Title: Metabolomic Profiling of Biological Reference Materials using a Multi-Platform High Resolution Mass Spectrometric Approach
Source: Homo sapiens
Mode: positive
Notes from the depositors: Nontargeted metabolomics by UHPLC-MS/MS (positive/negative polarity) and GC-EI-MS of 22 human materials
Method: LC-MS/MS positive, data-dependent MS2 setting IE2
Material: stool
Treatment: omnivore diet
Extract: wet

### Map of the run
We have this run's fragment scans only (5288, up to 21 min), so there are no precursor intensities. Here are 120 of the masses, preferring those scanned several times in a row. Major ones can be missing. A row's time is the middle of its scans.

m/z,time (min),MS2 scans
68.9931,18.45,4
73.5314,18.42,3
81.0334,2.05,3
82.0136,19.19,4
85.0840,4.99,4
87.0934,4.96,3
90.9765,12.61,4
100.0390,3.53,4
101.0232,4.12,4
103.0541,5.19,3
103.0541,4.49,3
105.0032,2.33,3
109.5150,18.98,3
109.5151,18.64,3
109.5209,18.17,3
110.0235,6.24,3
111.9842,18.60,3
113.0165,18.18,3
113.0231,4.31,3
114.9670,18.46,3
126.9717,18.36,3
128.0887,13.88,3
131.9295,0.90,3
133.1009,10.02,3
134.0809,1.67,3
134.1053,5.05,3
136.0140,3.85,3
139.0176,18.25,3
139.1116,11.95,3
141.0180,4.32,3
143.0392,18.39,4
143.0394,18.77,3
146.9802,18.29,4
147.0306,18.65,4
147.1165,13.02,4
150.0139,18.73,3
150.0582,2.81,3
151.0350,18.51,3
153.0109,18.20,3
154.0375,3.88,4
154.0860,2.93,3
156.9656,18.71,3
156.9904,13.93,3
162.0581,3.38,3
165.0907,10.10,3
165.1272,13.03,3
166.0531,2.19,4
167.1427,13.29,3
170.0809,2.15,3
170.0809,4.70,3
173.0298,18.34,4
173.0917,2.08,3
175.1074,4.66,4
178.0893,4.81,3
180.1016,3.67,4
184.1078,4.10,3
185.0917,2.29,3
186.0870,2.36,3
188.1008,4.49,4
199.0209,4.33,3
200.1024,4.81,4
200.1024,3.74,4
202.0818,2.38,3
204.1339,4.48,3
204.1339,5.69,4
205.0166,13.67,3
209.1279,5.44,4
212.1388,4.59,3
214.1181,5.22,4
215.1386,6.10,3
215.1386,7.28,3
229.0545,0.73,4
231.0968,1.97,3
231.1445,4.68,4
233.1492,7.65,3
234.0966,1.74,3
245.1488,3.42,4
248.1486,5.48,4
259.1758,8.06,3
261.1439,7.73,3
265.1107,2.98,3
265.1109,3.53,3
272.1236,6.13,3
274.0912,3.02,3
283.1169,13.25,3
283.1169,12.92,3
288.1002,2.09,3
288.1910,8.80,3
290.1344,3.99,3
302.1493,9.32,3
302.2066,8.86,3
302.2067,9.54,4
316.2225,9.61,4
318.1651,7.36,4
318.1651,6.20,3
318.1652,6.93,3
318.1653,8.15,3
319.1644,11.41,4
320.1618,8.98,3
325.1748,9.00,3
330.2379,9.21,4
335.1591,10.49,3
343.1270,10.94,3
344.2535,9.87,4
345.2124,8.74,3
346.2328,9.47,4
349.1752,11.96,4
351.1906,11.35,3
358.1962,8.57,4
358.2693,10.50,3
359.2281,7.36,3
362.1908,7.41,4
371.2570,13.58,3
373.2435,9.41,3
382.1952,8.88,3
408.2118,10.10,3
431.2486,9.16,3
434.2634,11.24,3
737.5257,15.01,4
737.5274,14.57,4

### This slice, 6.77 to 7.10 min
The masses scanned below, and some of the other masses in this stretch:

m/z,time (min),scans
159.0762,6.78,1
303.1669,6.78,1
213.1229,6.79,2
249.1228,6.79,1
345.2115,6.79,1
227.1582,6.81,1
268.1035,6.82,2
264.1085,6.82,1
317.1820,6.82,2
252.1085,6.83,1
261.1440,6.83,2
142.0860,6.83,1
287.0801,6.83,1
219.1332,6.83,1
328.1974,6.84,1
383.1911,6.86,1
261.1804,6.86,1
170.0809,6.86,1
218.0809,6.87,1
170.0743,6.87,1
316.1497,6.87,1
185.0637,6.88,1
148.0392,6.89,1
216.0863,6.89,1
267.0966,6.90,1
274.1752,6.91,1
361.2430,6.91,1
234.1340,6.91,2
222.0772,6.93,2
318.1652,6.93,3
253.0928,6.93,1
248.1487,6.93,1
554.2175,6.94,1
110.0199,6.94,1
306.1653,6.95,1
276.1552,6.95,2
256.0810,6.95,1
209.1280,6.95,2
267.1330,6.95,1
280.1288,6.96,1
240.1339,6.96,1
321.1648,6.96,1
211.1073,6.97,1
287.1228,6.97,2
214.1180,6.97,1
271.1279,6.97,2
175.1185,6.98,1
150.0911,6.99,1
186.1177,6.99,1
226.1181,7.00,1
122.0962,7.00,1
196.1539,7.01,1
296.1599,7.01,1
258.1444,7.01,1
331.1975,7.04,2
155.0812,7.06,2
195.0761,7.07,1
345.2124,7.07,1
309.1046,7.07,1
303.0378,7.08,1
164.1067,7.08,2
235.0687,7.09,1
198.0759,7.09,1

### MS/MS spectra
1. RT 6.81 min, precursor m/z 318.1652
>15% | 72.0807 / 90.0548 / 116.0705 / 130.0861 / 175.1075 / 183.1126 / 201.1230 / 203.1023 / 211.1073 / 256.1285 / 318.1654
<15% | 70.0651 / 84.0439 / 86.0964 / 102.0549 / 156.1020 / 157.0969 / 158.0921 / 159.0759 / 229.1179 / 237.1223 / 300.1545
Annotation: C13H24N3O6+; most likely C13H23N3O6 as [M+H]+. No structure assigned. Estimated probability 0.98. Likely class: Carboxylic acids and derivatives.
Chance of each structure for C13H23N3O6 [M+H]+: Thr-Thr-Pro, CC(O)C(N)C(=O)NC(C(=O)N1CCCC1C(=O)O)C(C)O (0.35); other (0.65)
Peaks: 70.0651 C4H8N+; 72.0807 C4H10N+; 84.0439 C4H6NO+; 86.0964 C5H12N+; 90.0548 C3H8NO2+; 102.0549 C4H8NO2+; 116.0705 C5H10NO2+; 130.0861 C6H12NO2+; 156.1020 C8H14NO2+; 157.0969 C7H13N2O2+; 158.0921 C6H12N3O2+; 159.0759 C6H11N2O3+; 175.1075 C7H15N2O3+; 183.1126 C9H15N2O2+; 201.1230 C9H17N2O3+; 203.1023 C8H15N2O4+; 211.1073 C10H15N2O3+; 229.1179 C10H17N2O4+ (C3H7NO2 lost); 237.1223 C12H17N2O3+; 256.1285 C11H18N3O4+ (C2H6O2 lost); 300.1545 C13H22N3O5+ (H2O lost); 318.1654 C13H24N3O6+ precursor

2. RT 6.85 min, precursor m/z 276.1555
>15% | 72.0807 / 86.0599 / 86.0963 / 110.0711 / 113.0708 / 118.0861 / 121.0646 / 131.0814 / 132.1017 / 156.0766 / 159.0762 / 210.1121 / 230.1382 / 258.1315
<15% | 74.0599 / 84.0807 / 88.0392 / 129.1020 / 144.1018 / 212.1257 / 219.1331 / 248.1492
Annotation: C11H22N3O5+; most likely C11H21N3O5 as [M+H]+. No structure assigned. Estimated probability 0.95.
Peaks: 72.0807 C4H10N+; 74.0599 C3H8NO+; 84.0807 C5H10N+; 86.0599 C4H8NO+; 86.0963 C5H12N+; 88.0392 C3H6NO2+; 110.0711 C5H8N3+; 113.0708 C5H9N2O+; 118.0861 C5H12NO2+; 121.0646 C8H9O+; 129.1020 C6H13N2O+; 131.0814 C5H11N2O2+; 132.1017 C6H14NO2+; 144.1018 C7H14NO2+; 156.0766 C6H10N3O2+; 159.0762 C6H11N2O3+; 219.1331 C9H19N2O4+ (C2H3NO lost)

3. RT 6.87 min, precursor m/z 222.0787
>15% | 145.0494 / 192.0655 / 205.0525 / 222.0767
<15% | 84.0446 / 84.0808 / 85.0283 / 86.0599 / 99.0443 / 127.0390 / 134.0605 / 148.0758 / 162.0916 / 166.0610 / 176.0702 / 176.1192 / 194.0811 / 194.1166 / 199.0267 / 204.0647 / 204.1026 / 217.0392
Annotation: Precursor loses NH3 to 205.0525. Fragments with one fitting formula: 145.0494 C6H9O4+, 85.0283 C4H5O2+.

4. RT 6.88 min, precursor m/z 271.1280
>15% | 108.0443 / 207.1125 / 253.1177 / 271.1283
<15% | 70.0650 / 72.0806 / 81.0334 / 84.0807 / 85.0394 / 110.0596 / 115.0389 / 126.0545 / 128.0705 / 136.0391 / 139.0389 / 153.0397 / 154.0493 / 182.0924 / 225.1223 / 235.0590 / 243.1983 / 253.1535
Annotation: C12H19N2O5+; most likely C12H18N2O5 as [M+H]+. No structure assigned. Estimated probability 0.72. Likely class: Carboxylic acids and derivatives.
Chance of each structure for C12H18N2O5 [M+H]+: CC(C)C(NC(=O)C(N)C(O)c1ccco1)C(=O)O (in silico) (0.13); other (0.87)
Peaks: 70.0650 C4H8N+; 72.0806 C4H10N+; 81.0334 C5H5O+; 84.0807 C5H10N+; 85.0394 C3H5N2O+; 108.0443 C6H6NO+; 110.0596 C6H8NO+; 115.0389 C5H7O3+; 126.0545 C6H8NO2+; 128.0705 C6H10NO2+; 136.0391 C7H6NO2+; 139.0389 C7H7O3+; 154.0493 C7H8NO3+; 207.1125 C11H15N2O2+ (CH2O2 + H2O lost); 225.1223 C11H17N2O3+ (CH2O2 lost); 253.1177 C12H17N2O4+ (H2O lost); 271.1283 C12H19N2O5+ precursor

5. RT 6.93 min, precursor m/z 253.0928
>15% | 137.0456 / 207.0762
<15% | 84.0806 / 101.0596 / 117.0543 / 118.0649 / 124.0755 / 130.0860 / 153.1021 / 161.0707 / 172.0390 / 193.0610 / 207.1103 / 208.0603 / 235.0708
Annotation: C10H13N4O4+; most likely C10H12N4O4 as [M+H]+. No structure assigned. Estimated probability 0.99.
Chance of each structure for C10H12N4O4 [M+H]+: Deoxyinosine, O=c1[nH]cnc2c1ncn2C1CC(O)C(CO)O1 (0.17); other (0.83)
Peaks: 84.0806 C5H10N+; 118.0649 C8H8N+; 124.0755 C7H10NO+; 137.0456 C5H5N4O+; 153.1021 C8H13N2O+ (C2N2O3 lost); 161.0707 C9H9N2O+ (CH4N2O3 lost)

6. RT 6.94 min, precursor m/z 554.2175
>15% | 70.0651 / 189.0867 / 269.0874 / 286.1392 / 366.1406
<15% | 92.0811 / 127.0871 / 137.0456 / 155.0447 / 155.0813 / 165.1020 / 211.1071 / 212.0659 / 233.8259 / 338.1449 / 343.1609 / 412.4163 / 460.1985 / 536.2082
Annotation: Fragments with one fitting formula: 155.0813 C7H11N2O2+, 70.0651 C4H8N+. Commonly read as 70.0651 (proline immonium), though other structures fit.

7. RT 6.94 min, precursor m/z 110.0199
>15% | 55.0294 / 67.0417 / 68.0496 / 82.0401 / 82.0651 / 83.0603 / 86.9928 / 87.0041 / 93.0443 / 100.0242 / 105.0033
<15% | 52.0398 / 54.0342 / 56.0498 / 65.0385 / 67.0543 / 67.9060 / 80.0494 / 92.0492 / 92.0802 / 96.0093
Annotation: Fragments with one fitting formula: 65.0385 C5H5+, 54.0342 C3H4N+.

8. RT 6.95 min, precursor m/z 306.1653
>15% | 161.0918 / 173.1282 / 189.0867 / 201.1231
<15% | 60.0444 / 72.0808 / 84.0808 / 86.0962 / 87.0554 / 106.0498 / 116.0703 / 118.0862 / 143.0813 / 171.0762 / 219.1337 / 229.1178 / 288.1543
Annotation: [M+H]+ of C12H23N3O6; a weak lead is Ser-Thr-Val, CC(C)C(NC(=O)C(NC(=O)C(N)CO)C(C)O)C(=O)O or something close to it. Estimated probability 0.51.
Chance of each structure for C12H23N3O6 [M+H]+: Ser-Thr-Val, CC(C)C(NC(=O)C(NC(=O)C(N)CO)C(C)O)C(=O)O (0.36); other (0.64)
Peaks: 60.0444 C2H6NO+; 72.0808 C4H10N+; 86.0962 C5H12N+; 116.0703 C5H10NO2+; 143.0813 C6H11N2O2+; 161.0918 C6H13N2O3+; 173.1282 C8H17N2O2+; 189.0867 C7H13N2O4+; 201.1231 C9H17N2O3+; 219.1337 C9H19N2O4+ (C3H5NO2 lost); 288.1543 C12H22N3O5+ (H2O lost)

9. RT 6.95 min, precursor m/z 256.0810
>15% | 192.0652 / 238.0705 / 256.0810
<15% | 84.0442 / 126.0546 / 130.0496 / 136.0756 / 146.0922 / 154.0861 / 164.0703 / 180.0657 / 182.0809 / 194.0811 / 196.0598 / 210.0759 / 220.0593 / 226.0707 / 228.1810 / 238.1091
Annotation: Ion formula C11H14NO6+; adduct and structure open. Estimated probability 0.99. Likely class: Carboxylic acids and derivatives.
Peaks: 126.0546 C6H8NO2+; 164.0703 C9H10NO2+ (C2H4O4 lost); 182.0809 C9H12NO3+ (C2H2O3 lost); 192.0652 C10H10NO3+ (CH2O2 + H2O lost); 210.0759 C10H12NO4+ (CH2O2 lost); 220.0593 C11H10NO4+ (2 H2O lost); 226.0707 C10H12NO5+ (CH2O lost); 238.0705 C11H12NO5+ (H2O lost); 256.0810 C11H14NO6+ precursor

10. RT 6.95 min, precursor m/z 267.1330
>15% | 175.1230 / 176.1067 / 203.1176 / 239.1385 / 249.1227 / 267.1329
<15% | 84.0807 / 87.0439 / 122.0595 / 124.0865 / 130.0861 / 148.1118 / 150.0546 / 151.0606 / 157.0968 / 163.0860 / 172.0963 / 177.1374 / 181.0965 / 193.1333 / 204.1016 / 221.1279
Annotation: Formula only (level 4): ion C13H19N2O4+; adduct uncertain.
Peaks: 84.0807 C5H10N+; 87.0439 C4H7O2+; 122.0595 C7H8NO+; 130.0861 C6H12NO2+; 148.1118 C10H14N+; 150.0546 C8H8NO2+; 157.0968 C7H13N2O2+; 163.0860 C9H11N2O+; 175.1230 C11H15N2+ (C2H4O4 lost); 176.1067 C11H14NO+ (C2H5NO3 lost); 181.0965 C9H13N2O2+ (C4H6O2 lost); 193.1333 C11H17N2O+ (C2H2O3 lost); 203.1176 C12H15N2O+ (CH2O2 + H2O lost); 204.1016 C12H14NO2+ (CH5NO2 lost); 221.1279 C12H17N2O2+ (CH2O2 lost); 239.1385 C12H19N2O3+ (CO lost); 249.1227 C13H17N2O3+ (H2O lost); 267.1329 C13H19N2O4+ precursor

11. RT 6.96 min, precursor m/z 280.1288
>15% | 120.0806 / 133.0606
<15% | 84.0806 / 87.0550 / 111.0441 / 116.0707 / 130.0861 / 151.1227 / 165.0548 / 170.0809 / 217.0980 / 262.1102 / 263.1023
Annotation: [M+H]+ of C13H17N3O4; a weak lead is Phe-Asn, NC(=O)CC(NC(=O)C(N)Cc1ccccc1)C(=O)O or something close to it. Estimated probability 0.69.
Peaks: 84.0806 C5H10N+; 111.0441 C6H7O2+; 120.0806 C8H10N+; 130.0861 C6H12NO2+; 133.0606 C4H9N2O3+; 151.1227 C9H15N2+; 263.1023 C13H15N2O4+ (NH3 lost)

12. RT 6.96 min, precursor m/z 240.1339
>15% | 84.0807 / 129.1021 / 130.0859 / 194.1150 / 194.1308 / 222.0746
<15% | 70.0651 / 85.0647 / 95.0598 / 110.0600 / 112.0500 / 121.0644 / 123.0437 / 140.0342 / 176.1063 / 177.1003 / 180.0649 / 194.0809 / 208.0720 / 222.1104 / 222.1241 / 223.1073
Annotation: C11H18N3O3+; most likely C11H17N3O3 as [M+H]+. No structure assigned. Estimated probability 0.72. Likely class: Carboxylic acids and derivatives.
Peaks: 70.0651 C4H8N+; 84.0807 C5H10N+; 85.0647 C5H9O+; 95.0598 C5H7N2+; 110.0600 C6H8NO+; 112.0500 C4H6N3O+; 121.0644 C8H9O+; 123.0437 C7H7O2+; 129.1021 C6H13N2O+; 130.0859 C6H12NO2+; 140.0342 C6H6NO3+; 180.0649 C9H10NO3+ (C2H8N2 lost); 194.0809 C10H12NO3+ (CH6N2 lost); 222.1241 C11H16N3O2+ (H2O lost); 223.1073 C11H15N2O3+ (NH3 lost)

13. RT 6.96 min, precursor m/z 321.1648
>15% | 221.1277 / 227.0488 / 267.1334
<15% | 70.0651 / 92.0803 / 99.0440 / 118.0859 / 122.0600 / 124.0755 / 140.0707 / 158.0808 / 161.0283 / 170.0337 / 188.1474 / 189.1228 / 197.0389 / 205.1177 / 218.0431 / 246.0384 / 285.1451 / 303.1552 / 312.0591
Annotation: Tentative composition C13H25N2O7+. This scan alone may not settle the call. Estimated probability 0.69.
Peaks: 70.0651 C4H8N+; 99.0440 C5H7O2+; 118.0859 C5H12NO2+; 122.0600 C7H8NO+; 124.0755 C7H10NO+; 140.0707 C7H10NO2+; 158.0808 C7H12NO3+; 189.1228 C8H17N2O3+; 205.1177 C8H17N2O4+; 221.1277 C12H17N2O2+; 267.1334 C13H19N2O4+ (3 H2O lost); 303.1552 C13H23N2O6+ (H2O lost)

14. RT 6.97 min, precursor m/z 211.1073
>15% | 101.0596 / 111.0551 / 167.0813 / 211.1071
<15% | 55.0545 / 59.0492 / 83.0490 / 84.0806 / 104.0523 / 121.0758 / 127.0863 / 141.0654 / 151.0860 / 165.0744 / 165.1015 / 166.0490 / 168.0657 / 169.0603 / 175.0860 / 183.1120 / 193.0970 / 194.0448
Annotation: Ion formula C10H15N2O3+; adduct and structure open. Estimated probability 0.99.
Peaks: 55.0545 C4H7+; 59.0492 C3H7O+; 83.0490 C5H7O+; 84.0806 C5H10N+; 101.0596 C5H9O2+; 111.0551 C5H7N2O+; 121.0758 C7H9N2+ (C3H6O3 lost); 141.0654 C6H9N2O2+ (C4H6O lost); 167.0813 C8H11N2O2+ (C2H4O lost); 169.0603 C7H9N2O3+ (C3H6 lost); 193.0970 C10H13N2O2+ (H2O lost); 211.1071 C10H15N2O3+ precursor

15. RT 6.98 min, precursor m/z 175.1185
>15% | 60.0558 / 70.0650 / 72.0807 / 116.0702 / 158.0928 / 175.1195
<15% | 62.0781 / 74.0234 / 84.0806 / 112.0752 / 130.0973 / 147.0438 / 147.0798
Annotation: C6H14N4O2, [M+H]+: Arginine or an isomer (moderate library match). N=C(N)NCCCC(N)C(=O)O.
Peaks: 70.0650 C4H8N+; 72.0807 C4H10N+; 116.0702 C5H10NO2+ (CH5N3 lost); 130.0973 C5H12N3O+ (CH3NO lost); 158.0928 C6H12N3O2+ (NH3 lost); 175.1195 C6H15N4O2+ precursor

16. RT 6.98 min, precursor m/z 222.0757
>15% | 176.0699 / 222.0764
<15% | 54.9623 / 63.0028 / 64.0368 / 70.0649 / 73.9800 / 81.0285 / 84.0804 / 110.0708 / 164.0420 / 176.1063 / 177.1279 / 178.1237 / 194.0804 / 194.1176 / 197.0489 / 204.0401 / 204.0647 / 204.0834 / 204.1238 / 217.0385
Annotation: C11H12NO4+; most likely C11H11NO4 as [M+H]+. No structure assigned. Estimated probability 0.73.
Peaks: 70.0649 C4H8N+; 176.0699 C10H10NO2+ (CH2O2 lost); 194.0804 C10H12NO3+ (CO lost); 204.0647 C11H10NO3+ (H2O lost); 222.0764 C11H12NO4+ precursor

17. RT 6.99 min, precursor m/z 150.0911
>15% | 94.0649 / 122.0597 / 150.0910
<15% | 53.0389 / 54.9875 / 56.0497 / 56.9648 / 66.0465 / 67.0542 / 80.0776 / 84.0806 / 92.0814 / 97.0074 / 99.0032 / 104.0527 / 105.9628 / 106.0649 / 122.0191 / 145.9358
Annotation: Ion formula C9H12NO+; adduct and structure open. Estimated probability 1.00.
Peaks: 53.0389 C4H5+ (C5H7NO lost); 56.0497 C3H6N+ (C6H6O lost); 67.0542 C5H7+ (C4H5NO lost); 84.0806 C5H10N+ (C4H2O lost); 94.0649 C6H8N+ (C3H4O lost); 106.0649 C7H8N+ (C2H4O lost); 122.0597 C7H8NO+ (C2H4 lost); 150.0910 C9H12NO+ precursor

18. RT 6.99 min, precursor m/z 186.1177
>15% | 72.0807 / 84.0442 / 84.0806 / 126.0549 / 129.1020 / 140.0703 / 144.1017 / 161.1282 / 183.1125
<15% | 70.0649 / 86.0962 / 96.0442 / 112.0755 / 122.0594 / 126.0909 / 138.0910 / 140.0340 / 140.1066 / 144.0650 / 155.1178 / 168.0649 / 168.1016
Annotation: Unknown.

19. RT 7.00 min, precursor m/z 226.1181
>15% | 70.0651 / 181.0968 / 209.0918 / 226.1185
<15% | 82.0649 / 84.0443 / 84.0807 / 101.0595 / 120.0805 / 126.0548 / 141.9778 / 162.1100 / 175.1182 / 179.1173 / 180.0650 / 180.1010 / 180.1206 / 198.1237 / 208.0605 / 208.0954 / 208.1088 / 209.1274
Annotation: C10H16N3O3+; most likely C10H15N3O3 as [M+H]+. No structure assigned. Estimated probability 0.84.
Chance of each structure for C10H15N3O3 [M+H]+: NC(=O)CCC1NC(=O)C2CCCN2C1=O (in silico) (0.13); 5-oxo-N-(pyrrolidine-2-carbonyl)pyrrolidine-2-carboxamide, O=C1CCC(C(=O)NC(=O)C2CCCN2)N1 (0.11); other (0.76)
Peaks: 70.0651 C4H8N+; 82.0649 C5H8N+; 84.0443 C4H6NO+; 84.0807 C5H10N+; 101.0595 C5H9O2+; 120.0805 C8H10N+; 126.0548 C6H8NO2+; 180.0650 C9H10NO3+ (CH6N2 lost); 181.0968 C9H13N2O2+ (CH3NO lost); 198.1237 C9H16N3O2+ (CO lost); 209.0918 C10H13N2O3+ (NH3 lost); 226.1185 C10H16N3O3+ precursor

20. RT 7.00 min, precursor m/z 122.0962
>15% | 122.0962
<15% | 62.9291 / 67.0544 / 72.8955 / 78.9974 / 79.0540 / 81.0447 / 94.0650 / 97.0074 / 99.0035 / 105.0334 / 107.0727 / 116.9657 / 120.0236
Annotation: C8H12N+; most likely C8H11N as [M+H]+. No structure assigned.

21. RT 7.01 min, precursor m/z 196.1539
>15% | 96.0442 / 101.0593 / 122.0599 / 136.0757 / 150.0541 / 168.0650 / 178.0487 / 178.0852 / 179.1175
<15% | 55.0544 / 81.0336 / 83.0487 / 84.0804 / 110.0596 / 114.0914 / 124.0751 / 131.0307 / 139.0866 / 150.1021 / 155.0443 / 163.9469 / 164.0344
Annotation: Fragments with one fitting formula: 150.1021 C8H12N3+.

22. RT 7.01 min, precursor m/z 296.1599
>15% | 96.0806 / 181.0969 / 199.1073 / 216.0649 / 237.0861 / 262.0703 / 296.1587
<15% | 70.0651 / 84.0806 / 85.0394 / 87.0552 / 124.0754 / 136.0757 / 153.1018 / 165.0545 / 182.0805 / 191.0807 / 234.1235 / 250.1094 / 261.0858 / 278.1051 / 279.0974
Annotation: C14H22N3O4+; most likely C14H21N3O4 as [M+H]+. No structure assigned. Estimated probability 0.90.
Peaks: 70.0651 C4H8N+; 85.0394 C3H5N2O+; 87.0552 C3H7N2O+; 96.0806 C6H10N+; 136.0757 C8H10NO+; 153.1018 C8H13N2O+; 165.0545 C9H9O3+; 181.0969 C9H13N2O2+; 182.0805 C9H12NO3+; 199.1073 C9H15N2O3+ (C5H7NO lost); 234.1235 C12H16N3O2+ (C2H6O2 lost); 237.0861 C11H13N2O4+ (C3H9N lost); 296.1587 C14H22N3O4+ precursor

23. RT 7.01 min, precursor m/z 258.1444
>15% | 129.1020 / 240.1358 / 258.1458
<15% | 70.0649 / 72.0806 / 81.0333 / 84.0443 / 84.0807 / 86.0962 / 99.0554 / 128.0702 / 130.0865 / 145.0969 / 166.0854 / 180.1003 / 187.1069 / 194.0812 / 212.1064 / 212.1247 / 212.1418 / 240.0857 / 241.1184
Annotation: C11H20N3O4+; most likely C11H19N3O4 as [M+H]+. No structure assigned. Estimated probability 0.72. Likely class: Carboxylic acids and derivatives.
Chance of each structure: lysylglutamic acid, NCCCCC(N)C(=O)NC(CCC(=O)O)C(=O)O as [M+H-H2O]+ (0.11); gamma-Glutamyllysine, NCCCCC(NC(=O)CCC(N)C(=O)O)C(=O)O as [M+H-H2O]+ (0.04); CC1NC(=O)C(CCCCN)NC(=O)COC1=O as [M+H]+ (in silico) (0.04); other (0.81)
Peaks: 70.0649 C4H8N+; 72.0806 C4H10N+; 81.0333 C5H5O+; 84.0443 C4H6NO+; 84.0807 C5H10N+; 86.0962 C5H12N+; 99.0554 C4H7N2O+; 128.0702 C6H10NO2+; 129.1020 C6H13N2O+; 130.0865 C6H12NO2+; 145.0969 C6H13N2O2+; 166.0854 C9H12NO2+ (C2H8N2O2 lost); 187.1069 C8H15N2O3+ (C3H5NO lost); 194.0812 C10H12NO3+; 241.1184 C11H17N2O4+ (NH3 lost); 258.1458 C11H20N3O4+ precursor

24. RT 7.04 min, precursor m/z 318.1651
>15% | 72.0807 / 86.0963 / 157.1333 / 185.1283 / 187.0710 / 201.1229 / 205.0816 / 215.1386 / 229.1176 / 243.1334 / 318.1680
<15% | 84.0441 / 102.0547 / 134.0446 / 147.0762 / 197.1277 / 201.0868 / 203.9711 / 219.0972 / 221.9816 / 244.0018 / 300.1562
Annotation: C13H24N3O6+; most likely C13H23N3O6 as [M+H]+. No structure assigned. Estimated probability 0.99. Likely class: Polypeptides.
Peaks: 72.0807 C4H10N+; 86.0963 C5H12N+; 102.0547 C4H8NO2+; 147.0762 C5H11N2O3+; 157.1333 C8H17N2O+; 185.1283 C9H17N2O2+; 187.0710 C7H11N2O4+; 201.0868 C8H13N2O4+; 201.1229 C9H17N2O3+; 205.0816 C7H13N2O5+; 215.1386 C10H19N2O3+; 219.0972 C8H15N2O5+ (C5H9NO lost); 229.1176 C10H17N2O4+ (C3H7NO2 lost); 243.1334 C11H19N2O4+ (C2H5NO2 lost); 318.1680 C13H24N3O6+ precursor

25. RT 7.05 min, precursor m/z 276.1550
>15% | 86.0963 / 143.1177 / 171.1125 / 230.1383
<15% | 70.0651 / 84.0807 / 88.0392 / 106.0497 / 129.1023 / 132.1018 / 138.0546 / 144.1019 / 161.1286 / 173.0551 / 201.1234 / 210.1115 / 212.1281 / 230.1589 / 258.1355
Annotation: C11H22N3O5+; most likely C11H21N3O5 as [M+H]+. No structure assigned. Estimated probability 0.99. Likely class: Polypeptides.
Peaks: 84.0807 C5H10N+; 86.0963 C5H12N+; 88.0392 C3H6NO2+; 106.0497 C3H8NO3+; 129.1023 C6H13N2O+; 132.1018 C6H14NO2+; 143.1177 C7H15N2O+; 171.1125 C8H15N2O2+

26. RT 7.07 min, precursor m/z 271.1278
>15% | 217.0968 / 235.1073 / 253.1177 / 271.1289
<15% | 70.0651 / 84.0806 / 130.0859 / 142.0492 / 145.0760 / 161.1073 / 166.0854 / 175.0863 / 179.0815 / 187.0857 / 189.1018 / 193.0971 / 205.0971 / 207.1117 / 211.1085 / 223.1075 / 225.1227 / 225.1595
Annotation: C12H19N2O5+; most likely C12H18N2O5 as [M+H]+. No structure assigned. Estimated probability 0.94.
Chance of each structure for C12H18N2O5 [M+H]+: OCC(O)C=Cc1cnc(CC(O)C(O)CO)cn1 (0.27); other (0.73)
Peaks: 70.0651 C4H8N+; 84.0806 C5H10N+; 130.0859 C6H12NO2+; 142.0492 C6H8NO3+; 145.0760 C9H9N2+; 161.1073 C10H13N2+; 166.0854 C9H12NO2+; 175.0863 C10H11N2O+; 179.0815 C9H11N2O2+ (C3H8O3 lost); 187.0857 C11H11N2O+; 189.1018 C11H13N2O+; 193.0971 C10H13N2O2+ (C2H6O3 lost); 205.0971 C11H13N2O2+; 207.1117 C11H15N2O2+ (CH2O2 + H2O lost); 217.0968 C12H13N2O2+ (3 H2O lost); 223.1075 C11H15N2O3+ (CH4O2 lost); 225.1227 C11H17N2O3+ (CH2O2 lost); 235.1073 C12H15N2O3+ (2 H2O lost); 253.1177 C12H17N2O4+ (H2O lost); 271.1289 C12H19N2O5+ precursor

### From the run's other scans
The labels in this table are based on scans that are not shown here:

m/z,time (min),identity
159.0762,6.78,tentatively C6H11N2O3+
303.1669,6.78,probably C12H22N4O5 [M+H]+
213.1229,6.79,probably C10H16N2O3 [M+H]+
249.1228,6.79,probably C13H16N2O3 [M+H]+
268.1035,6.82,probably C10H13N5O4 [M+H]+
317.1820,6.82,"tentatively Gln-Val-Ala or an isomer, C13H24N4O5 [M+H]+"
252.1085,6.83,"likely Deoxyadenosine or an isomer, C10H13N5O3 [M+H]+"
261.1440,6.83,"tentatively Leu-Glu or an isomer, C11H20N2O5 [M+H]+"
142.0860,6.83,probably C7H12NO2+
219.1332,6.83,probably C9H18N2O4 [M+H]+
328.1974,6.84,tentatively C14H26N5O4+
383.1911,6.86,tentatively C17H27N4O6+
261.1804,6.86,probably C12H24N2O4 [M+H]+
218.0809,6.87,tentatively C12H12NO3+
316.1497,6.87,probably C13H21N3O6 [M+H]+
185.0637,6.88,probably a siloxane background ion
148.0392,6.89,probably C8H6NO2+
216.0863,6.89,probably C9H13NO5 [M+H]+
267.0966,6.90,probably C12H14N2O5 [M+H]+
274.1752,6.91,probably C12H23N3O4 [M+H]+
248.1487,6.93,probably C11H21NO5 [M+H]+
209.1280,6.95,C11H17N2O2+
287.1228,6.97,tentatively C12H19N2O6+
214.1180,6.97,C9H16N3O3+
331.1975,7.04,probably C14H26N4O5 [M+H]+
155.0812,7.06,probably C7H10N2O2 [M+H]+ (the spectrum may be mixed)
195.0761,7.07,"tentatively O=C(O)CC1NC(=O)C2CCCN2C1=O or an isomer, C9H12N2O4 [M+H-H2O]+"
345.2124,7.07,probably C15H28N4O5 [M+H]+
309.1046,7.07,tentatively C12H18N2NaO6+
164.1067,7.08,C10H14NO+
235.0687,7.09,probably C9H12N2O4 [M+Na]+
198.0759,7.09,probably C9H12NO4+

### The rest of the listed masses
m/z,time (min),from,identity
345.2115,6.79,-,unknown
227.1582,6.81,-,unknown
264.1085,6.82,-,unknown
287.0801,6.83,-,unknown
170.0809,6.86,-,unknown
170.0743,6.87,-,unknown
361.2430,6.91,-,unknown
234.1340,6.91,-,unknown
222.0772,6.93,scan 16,probably C11H11NO4 [M+H]+
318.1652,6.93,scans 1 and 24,probably C13H23N3O6 [M+H]+
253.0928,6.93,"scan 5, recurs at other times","probably C10H12N4O4 [M+H]+ (perhaps background, or a peak's tail)"
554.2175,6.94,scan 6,unknown
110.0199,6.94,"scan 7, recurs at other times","unknown (perhaps background, or a peak's tail)"
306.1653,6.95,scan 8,"tentatively Ser-Thr-Val or an isomer, C12H23N3O6 [M+H]+"
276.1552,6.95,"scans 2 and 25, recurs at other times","probably C11H21N3O5 [M+H]+ (perhaps background, or a peak's tail)"
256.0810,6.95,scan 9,C11H14NO6+
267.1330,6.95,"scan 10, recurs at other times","C13H19N2O4+ (perhaps background, or a peak's tail)"
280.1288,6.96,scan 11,"tentatively Phe-Asn or an isomer, C13H17N3O4 [M+H]+"
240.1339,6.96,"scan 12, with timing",probably [M+H-H2O]+ of the molecule that gives 258.1444 (C11H19N3O4)
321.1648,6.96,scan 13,tentatively C13H25N2O7+
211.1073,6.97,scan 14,C10H15N2O3+
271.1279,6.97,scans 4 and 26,probably C12H18N2O5 [M+H]+
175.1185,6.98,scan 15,"tentatively Arginine or an isomer, C6H14N4O2 [M+H]+"
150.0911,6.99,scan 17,C9H12NO+
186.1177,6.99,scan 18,unknown
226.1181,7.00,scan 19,probably C10H15N3O3 [M+H]+
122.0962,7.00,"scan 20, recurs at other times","probably C8H11N [M+H]+ (perhaps background, or a peak's tail)"
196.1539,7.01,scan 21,unknown
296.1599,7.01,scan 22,probably C14H21N3O4 [M+H]+
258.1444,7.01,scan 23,probably C11H19N3O4 [M+H]+
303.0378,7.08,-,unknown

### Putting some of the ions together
- At 7.01 min, 2 masses probably come from one molecule, C11H19N3O4: 258.1444 [M+H]+ and 240.1339 [M+H-H2O]+.